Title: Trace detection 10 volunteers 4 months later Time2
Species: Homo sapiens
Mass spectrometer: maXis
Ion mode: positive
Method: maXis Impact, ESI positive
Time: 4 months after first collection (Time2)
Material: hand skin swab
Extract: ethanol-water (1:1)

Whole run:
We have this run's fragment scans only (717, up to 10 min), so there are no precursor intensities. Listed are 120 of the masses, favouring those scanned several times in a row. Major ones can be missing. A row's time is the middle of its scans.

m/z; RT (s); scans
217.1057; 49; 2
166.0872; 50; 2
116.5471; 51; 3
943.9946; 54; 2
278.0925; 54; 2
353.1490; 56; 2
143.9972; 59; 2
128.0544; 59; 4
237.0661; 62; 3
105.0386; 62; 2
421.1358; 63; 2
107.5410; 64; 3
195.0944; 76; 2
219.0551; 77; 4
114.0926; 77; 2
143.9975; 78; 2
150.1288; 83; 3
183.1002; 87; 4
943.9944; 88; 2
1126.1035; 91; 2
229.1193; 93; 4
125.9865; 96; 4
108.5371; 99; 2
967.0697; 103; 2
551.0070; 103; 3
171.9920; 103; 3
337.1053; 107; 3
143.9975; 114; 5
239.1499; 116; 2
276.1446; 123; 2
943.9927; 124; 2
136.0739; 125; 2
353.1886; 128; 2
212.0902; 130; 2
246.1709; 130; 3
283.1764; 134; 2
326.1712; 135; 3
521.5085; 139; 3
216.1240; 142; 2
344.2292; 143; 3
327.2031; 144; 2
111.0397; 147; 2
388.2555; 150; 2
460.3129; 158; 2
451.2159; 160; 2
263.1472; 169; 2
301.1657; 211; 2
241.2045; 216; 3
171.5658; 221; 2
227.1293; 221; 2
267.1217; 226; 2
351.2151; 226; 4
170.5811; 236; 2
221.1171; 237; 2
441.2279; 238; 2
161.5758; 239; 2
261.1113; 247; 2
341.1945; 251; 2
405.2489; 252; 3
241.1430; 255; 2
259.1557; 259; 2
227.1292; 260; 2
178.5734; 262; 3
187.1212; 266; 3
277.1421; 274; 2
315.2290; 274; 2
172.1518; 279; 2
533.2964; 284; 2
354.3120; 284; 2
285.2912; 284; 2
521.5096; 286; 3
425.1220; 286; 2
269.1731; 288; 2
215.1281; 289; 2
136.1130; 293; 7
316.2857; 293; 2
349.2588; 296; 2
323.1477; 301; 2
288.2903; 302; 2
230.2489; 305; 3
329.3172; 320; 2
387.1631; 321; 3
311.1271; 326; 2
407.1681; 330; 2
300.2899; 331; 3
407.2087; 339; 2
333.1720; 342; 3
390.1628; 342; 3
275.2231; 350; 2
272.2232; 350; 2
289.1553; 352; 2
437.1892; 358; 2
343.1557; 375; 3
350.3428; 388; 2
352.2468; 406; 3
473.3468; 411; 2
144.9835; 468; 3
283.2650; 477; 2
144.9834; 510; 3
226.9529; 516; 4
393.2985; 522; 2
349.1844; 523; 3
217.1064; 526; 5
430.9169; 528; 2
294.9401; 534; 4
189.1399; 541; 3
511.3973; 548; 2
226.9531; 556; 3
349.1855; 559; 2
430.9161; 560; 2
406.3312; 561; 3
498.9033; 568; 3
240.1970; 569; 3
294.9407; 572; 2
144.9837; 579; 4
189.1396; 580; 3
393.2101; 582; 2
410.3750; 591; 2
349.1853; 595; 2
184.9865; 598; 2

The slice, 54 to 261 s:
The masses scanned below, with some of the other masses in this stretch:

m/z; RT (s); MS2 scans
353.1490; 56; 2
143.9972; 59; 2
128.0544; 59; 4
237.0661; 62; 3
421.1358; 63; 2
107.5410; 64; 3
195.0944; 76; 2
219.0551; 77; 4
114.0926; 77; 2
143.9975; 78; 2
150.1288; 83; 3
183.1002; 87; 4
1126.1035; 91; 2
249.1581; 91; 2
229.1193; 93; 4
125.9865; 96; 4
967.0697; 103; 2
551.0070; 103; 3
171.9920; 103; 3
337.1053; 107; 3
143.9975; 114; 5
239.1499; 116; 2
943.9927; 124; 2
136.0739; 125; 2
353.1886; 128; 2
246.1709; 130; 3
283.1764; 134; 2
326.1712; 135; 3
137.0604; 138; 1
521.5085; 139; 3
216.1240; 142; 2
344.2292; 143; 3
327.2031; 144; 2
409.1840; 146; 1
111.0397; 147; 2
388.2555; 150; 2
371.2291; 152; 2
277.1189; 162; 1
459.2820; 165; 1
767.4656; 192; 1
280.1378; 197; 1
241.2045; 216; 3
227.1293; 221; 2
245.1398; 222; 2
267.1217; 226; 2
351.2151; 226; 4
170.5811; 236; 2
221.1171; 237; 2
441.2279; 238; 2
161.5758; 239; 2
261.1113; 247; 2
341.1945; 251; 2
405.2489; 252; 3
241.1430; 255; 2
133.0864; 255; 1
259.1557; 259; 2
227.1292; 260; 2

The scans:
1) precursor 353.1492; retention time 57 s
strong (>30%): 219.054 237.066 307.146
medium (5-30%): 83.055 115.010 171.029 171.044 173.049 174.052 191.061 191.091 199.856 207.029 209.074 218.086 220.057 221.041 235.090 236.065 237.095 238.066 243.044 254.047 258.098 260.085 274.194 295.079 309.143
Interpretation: Mass differences fit CH2O2 to 307.146. Best ion formula, uncertain: C20H21N2O4+. A better scan would help confirm this. Estimated probability 0.56.

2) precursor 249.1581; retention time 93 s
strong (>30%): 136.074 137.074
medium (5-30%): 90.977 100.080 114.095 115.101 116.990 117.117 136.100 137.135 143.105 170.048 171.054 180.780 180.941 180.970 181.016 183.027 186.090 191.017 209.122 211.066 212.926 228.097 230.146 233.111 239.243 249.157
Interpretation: Best ion formula, uncertain: C12H22N2NaO2+. A better scan would help confirm this. Some main peaks are unassigned, so the spectrum may be mixed.

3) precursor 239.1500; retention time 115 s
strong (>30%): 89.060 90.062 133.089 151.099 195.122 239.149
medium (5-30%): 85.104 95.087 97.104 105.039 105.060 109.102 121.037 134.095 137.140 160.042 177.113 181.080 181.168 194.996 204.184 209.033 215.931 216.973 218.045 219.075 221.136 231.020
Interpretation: Fragment formulas: 195.122 C8H19O5+, 89.060 C4H9O2+. [M+H]+ of C10H22O6; a weak lead is pentaethylene glycol, OCCOCCOCCOCCOCCO or something close to it. Some main peaks are unassigned, so the spectrum may be mixed.

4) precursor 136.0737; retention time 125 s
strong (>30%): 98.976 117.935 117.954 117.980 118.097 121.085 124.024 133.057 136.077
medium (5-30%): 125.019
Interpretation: Best ion formula, uncertain: C8H10NO+. A better scan would help confirm this. Some main peaks are unassigned, so the spectrum may be mixed.

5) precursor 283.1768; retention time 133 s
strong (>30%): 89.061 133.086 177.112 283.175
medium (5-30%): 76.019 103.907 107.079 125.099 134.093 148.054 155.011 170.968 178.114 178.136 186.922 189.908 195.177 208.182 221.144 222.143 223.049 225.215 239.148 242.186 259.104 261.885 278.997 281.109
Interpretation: [M+H]+ of C12H26O7; best candidate, uncertain: Hexaethylene glycol, OCCOCCOCCOCCOCCOCCO. Estimated probability 0.56.
Structure candidates for C12H26O7 [M+H]+, most likely first: Hexaethylene glycol, OCCOCCOCCOCCOCCOCCO (0.56); not listed (0.44)

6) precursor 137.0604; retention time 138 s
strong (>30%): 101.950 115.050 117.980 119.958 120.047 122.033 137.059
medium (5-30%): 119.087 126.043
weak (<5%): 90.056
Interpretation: Best ion formula, uncertain: C8H9O2+. A better scan would help confirm this.

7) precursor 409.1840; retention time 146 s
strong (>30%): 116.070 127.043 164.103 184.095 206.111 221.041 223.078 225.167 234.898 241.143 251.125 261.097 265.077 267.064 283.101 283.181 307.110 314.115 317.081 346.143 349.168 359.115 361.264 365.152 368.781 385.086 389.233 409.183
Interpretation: Mass differences fit C2H4O2 to 349.168. Best ion formula, uncertain: C16H34KO9+. This ion alone may not settle the call. Some main peaks are unassigned, so the spectrum may be mixed.

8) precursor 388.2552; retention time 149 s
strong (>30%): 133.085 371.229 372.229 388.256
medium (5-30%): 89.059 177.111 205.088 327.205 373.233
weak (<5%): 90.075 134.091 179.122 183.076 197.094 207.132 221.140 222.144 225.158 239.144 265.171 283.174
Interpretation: Mass differences fit NH3 to 371.229. Peaks explained: 371.229 C16H35O9+, 177.111 C8H17O4+, 133.085 C6H13O3+, 89.059 C4H9O2+. Likely Octaethylene glycol, OCCOCCOCCOCCOCCOCCOCCOCCO (C16H34O9, [M+NH4]+). Estimated probability 0.86. Likely class: Organooxygen compounds.
Structure candidates for C16H34O9 [M+NH4]+, most likely first: Octaethylene glycol, OCCOCCOCCOCCOCCOCCOCCOCCO (0.86); not listed (0.14)

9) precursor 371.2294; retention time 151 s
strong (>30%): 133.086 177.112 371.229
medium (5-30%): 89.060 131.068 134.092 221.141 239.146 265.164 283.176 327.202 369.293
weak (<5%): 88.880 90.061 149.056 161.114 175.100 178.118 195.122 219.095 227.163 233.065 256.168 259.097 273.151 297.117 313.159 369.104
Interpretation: Comes out with scan 8, and together they fit one molecule, C16H34O9, as [M+NH4]+ there and [M+H]+ here. Fragment formulas: 177.112 C8H17O4+, 133.086 C6H13O3+. Likely Octaethylene glycol, OCCOCCOCCOCCOCCOCCOCCOCCO (C16H34O9, [M+H]+). Estimated probability 0.82. Likely class: Organooxygen compounds.
Structure candidates for C16H34O9 [M+H]+, most likely first: Octaethylene glycol, OCCOCCOCCOCCOCCOCCOCCOCCO (0.82); not listed (0.18)

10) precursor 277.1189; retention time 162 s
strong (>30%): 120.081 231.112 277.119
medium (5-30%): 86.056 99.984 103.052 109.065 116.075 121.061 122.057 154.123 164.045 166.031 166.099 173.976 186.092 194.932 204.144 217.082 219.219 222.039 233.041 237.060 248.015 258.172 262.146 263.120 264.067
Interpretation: Best ion formula, uncertain: C14H17N2O4+. Some main peaks are unassigned, so the spectrum may be mixed.

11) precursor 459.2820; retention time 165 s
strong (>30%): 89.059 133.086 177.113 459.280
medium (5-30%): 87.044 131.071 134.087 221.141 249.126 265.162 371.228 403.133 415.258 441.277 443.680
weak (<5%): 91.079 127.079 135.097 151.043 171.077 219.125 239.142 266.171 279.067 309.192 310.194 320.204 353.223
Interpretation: Fragments: 177.113 C8H17O4+, 133.086 C6H13O3+, 89.059 C4H9O2+. decaethylene glycol, OCCOCCOCCOCCOCCOCCOCCOCCOCCOCCO; C20H42O11, [M+H]+. No standard was run. Estimated probability 0.91. Likely class: Organooxygen compounds.
Structure candidates for C20H42O11 [M+H]+, most likely first: decaethylene glycol, OCCOCCOCCOCCOCCOCCOCCOCCOCCOCCO (0.91); not listed (0.09)

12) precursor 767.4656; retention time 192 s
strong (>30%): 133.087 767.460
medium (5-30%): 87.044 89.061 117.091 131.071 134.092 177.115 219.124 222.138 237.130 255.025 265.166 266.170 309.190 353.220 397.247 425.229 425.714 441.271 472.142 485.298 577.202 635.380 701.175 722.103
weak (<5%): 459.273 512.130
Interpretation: Peaks explained: 635.380 C28H59O15+, 133.087 C6H13O3+, 131.071 C6H11O3+, 89.061 C4H9O2+. Likely HO-PEG17-OH, OCCOCCOCCOCCOCCOCCOCCOCCOCCOCCOCCOCCOCCOCCOCCOCCOCCO (C34H70O18, [M+H]+). Estimated probability 0.83.
Structure candidates for C34H70O18 [M+H]+, most likely first: HO-PEG17-OH, OCCOCCOCCOCCOCCOCCOCCOCCOCCOCCOCCOCCOCCOCCOCCOCCOCCO (0.83); not listed (0.17)

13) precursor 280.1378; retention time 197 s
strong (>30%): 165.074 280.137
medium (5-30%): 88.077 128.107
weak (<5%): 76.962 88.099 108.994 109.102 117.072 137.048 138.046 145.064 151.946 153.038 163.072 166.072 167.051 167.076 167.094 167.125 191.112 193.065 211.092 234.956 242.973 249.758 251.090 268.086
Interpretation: Assigned product ions: 165.074 C10H13S+, 128.107 C7H14NO+, 88.077 C4H10NO+. Likely 2-Methyl-4'-(methylthio)-2-morpholinopropiophenone, CSc1ccc(C(=O)C(C)(C)N2CCOCC2)cc1 (C15H21NO2S, [M+H]+). Estimated probability 0.76.
Structure candidates for C15H21NO2S [M+H]+, most likely first: 2-Methyl-4'-(methylthio)-2-morpholinopropiophenone, CSc1ccc(C(=O)C(C)(C)N2CCOCC2)cc1 (0.76); not listed (0.24)

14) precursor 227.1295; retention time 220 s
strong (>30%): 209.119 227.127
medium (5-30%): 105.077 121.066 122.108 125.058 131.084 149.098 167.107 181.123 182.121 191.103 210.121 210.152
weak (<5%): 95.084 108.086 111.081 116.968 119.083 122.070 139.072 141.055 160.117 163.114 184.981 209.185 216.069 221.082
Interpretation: Mass differences fit H2O to 209.119, C2H4O2 to 167.107. Fragment formulas: 209.119 C12H17O3+, 181.123 C11H17O2+, 149.098 C10H13O+. Best ion formula, uncertain: C12H19O4+. Estimated probability 0.81.

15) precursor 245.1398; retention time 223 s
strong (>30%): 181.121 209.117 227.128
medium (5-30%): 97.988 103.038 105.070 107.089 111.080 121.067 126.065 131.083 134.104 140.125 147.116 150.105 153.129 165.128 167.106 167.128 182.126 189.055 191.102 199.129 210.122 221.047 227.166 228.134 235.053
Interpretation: Fragment formulas: 227.128 C12H19O4+, 209.117 C12H17O3+, 181.121 C11H17O2+, 167.106 C10H15O2+, 147.116 C11H15+, 103.038 C4H7O3+. Best ion formula, uncertain: C12H21O5+. Estimated probability 0.59.

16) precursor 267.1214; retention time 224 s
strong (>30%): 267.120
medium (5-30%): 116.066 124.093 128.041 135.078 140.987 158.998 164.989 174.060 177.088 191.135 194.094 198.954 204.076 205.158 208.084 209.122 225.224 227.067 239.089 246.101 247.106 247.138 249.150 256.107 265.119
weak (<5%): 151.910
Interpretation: Mass differences fit C2H4 to 239.089, C5H8O4 to 135.078. Best ion formula, uncertain: C12H20NaO5+. This ion alone may not settle the call. Some main peaks are unassigned, so the spectrum may be mixed.

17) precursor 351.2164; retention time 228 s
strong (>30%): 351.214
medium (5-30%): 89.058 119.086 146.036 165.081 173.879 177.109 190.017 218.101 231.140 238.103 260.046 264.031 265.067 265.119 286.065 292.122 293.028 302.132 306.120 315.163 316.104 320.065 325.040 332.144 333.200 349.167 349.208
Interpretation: Fragments: 231.140 C15H19O2+, 119.086 C9H11+. Best ion formula, uncertain: C20H31O5+.

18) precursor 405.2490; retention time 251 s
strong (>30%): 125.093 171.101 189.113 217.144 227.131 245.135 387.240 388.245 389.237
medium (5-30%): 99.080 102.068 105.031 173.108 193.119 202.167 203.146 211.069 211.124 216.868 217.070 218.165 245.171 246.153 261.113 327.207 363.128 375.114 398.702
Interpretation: Mass differences fit H2O to 387.240. Best ion formula, uncertain: C20H37O8+. A better scan would help confirm this. Some main peaks are unassigned, so the spectrum may be mixed.

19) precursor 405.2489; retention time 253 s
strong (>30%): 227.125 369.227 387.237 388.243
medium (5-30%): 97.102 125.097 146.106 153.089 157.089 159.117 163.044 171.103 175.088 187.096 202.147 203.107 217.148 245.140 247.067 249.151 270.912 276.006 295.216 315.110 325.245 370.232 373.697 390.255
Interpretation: Mass differences fit H2O to 387.237, 2 H2O to 369.227. The ion is C20H37O8+. A better scan would help confirm this. Some main peaks are unassigned, so the spectrum may be mixed.

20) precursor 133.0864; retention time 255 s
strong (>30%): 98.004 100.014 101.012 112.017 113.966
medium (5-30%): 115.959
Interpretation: Best ion formula, uncertain: C6H13O3+. Some main peaks are unassigned, so the spectrum may be mixed.

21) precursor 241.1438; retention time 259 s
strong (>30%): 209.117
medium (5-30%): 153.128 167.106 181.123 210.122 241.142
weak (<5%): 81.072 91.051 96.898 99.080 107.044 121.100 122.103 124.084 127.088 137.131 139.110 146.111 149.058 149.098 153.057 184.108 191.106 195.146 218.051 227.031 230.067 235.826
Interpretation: Mass differences fit CH4O to 209.117. Best ion formula, uncertain: C13H21O4+. This ion alone may not settle the call. Estimated probability 0.71.

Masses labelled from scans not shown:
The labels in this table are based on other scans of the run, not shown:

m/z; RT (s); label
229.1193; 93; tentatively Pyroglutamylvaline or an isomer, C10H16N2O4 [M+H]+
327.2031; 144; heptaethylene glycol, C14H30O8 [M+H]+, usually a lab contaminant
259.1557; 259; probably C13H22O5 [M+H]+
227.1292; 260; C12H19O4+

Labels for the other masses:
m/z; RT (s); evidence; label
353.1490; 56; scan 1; tentatively C20H21N2O4+
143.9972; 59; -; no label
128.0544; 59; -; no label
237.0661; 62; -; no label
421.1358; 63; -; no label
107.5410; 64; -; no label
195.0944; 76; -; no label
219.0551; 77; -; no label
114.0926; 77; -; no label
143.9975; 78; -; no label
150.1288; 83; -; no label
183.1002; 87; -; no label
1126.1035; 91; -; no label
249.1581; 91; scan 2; tentatively C12H22N2NaO2+ (the spectrum may be mixed)
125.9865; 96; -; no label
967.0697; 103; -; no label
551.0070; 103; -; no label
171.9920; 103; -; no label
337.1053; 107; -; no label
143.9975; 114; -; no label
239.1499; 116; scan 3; tentatively pentaethylene glycol or an isomer, C10H22O6 [M+H]+ (the spectrum may be mixed), usually a lab contaminant
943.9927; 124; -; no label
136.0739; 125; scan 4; tentatively C8H10NO+ (the spectrum may be mixed)
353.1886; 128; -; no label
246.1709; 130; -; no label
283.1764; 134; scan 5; tentatively Hexaethylene glycol, C12H26O7 [M+H]+, usually a lab contaminant
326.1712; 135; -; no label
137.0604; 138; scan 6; tentatively C8H9O2+
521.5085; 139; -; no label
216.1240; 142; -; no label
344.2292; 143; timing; probably [M+NH4]+ of the molecule that gives 327.2031 (heptaethylene glycol), usually a lab contaminant
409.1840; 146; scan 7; tentatively C16H34KO9+ (the spectrum may be mixed)
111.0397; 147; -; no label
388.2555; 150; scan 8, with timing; probably [M+NH4]+ of the molecule that gives 371.2291 (likely Octaethylene glycol), usually a lab contaminant
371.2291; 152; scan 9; likely Octaethylene glycol, C16H34O9 [M+H]+, usually a lab contaminant
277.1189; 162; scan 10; tentatively C14H17N2O4+ (the spectrum may be mixed)
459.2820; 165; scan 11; decaethylene glycol, C20H42O11 [M+H]+, usually a lab contaminant
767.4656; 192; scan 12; likely HO-PEG17-OH, C34H70O18 [M+H]+, usually a lab contaminant
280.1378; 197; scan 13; likely 2-Methyl-4'-(methylthio)-2-morpholinopropiophenone, C15H21NO2S [M+H]+, usually a lab contaminant
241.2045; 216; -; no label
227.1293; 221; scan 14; tentatively C12H19O4+
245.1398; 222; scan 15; tentatively C12H21O5+
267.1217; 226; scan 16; tentatively C12H20NaO5+ (the spectrum may be mixed)
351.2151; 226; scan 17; tentatively C20H31O5+
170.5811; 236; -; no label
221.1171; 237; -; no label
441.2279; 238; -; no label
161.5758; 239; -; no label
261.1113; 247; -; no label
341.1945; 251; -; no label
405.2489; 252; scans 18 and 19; tentatively C20H37O8+ (the spectrum may be mixed)
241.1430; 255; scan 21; tentatively C13H21O4+
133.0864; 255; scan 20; tentatively C6H13O3+ (the spectrum may be mixed)

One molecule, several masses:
- At 144 s, 2 masses probably come from one molecule, heptaethylene glycol (C14H30O8), usually a lab contaminant: 327.2031 [M+H]+ and 344.2292 [M+NH4]+.
- At 152 s, 2 masses probably come from one molecule, likely Octaethylene glycol (C16H34O9), usually a lab contaminant: 371.2291 [M+H]+ and 388.2555 [M+NH4]+.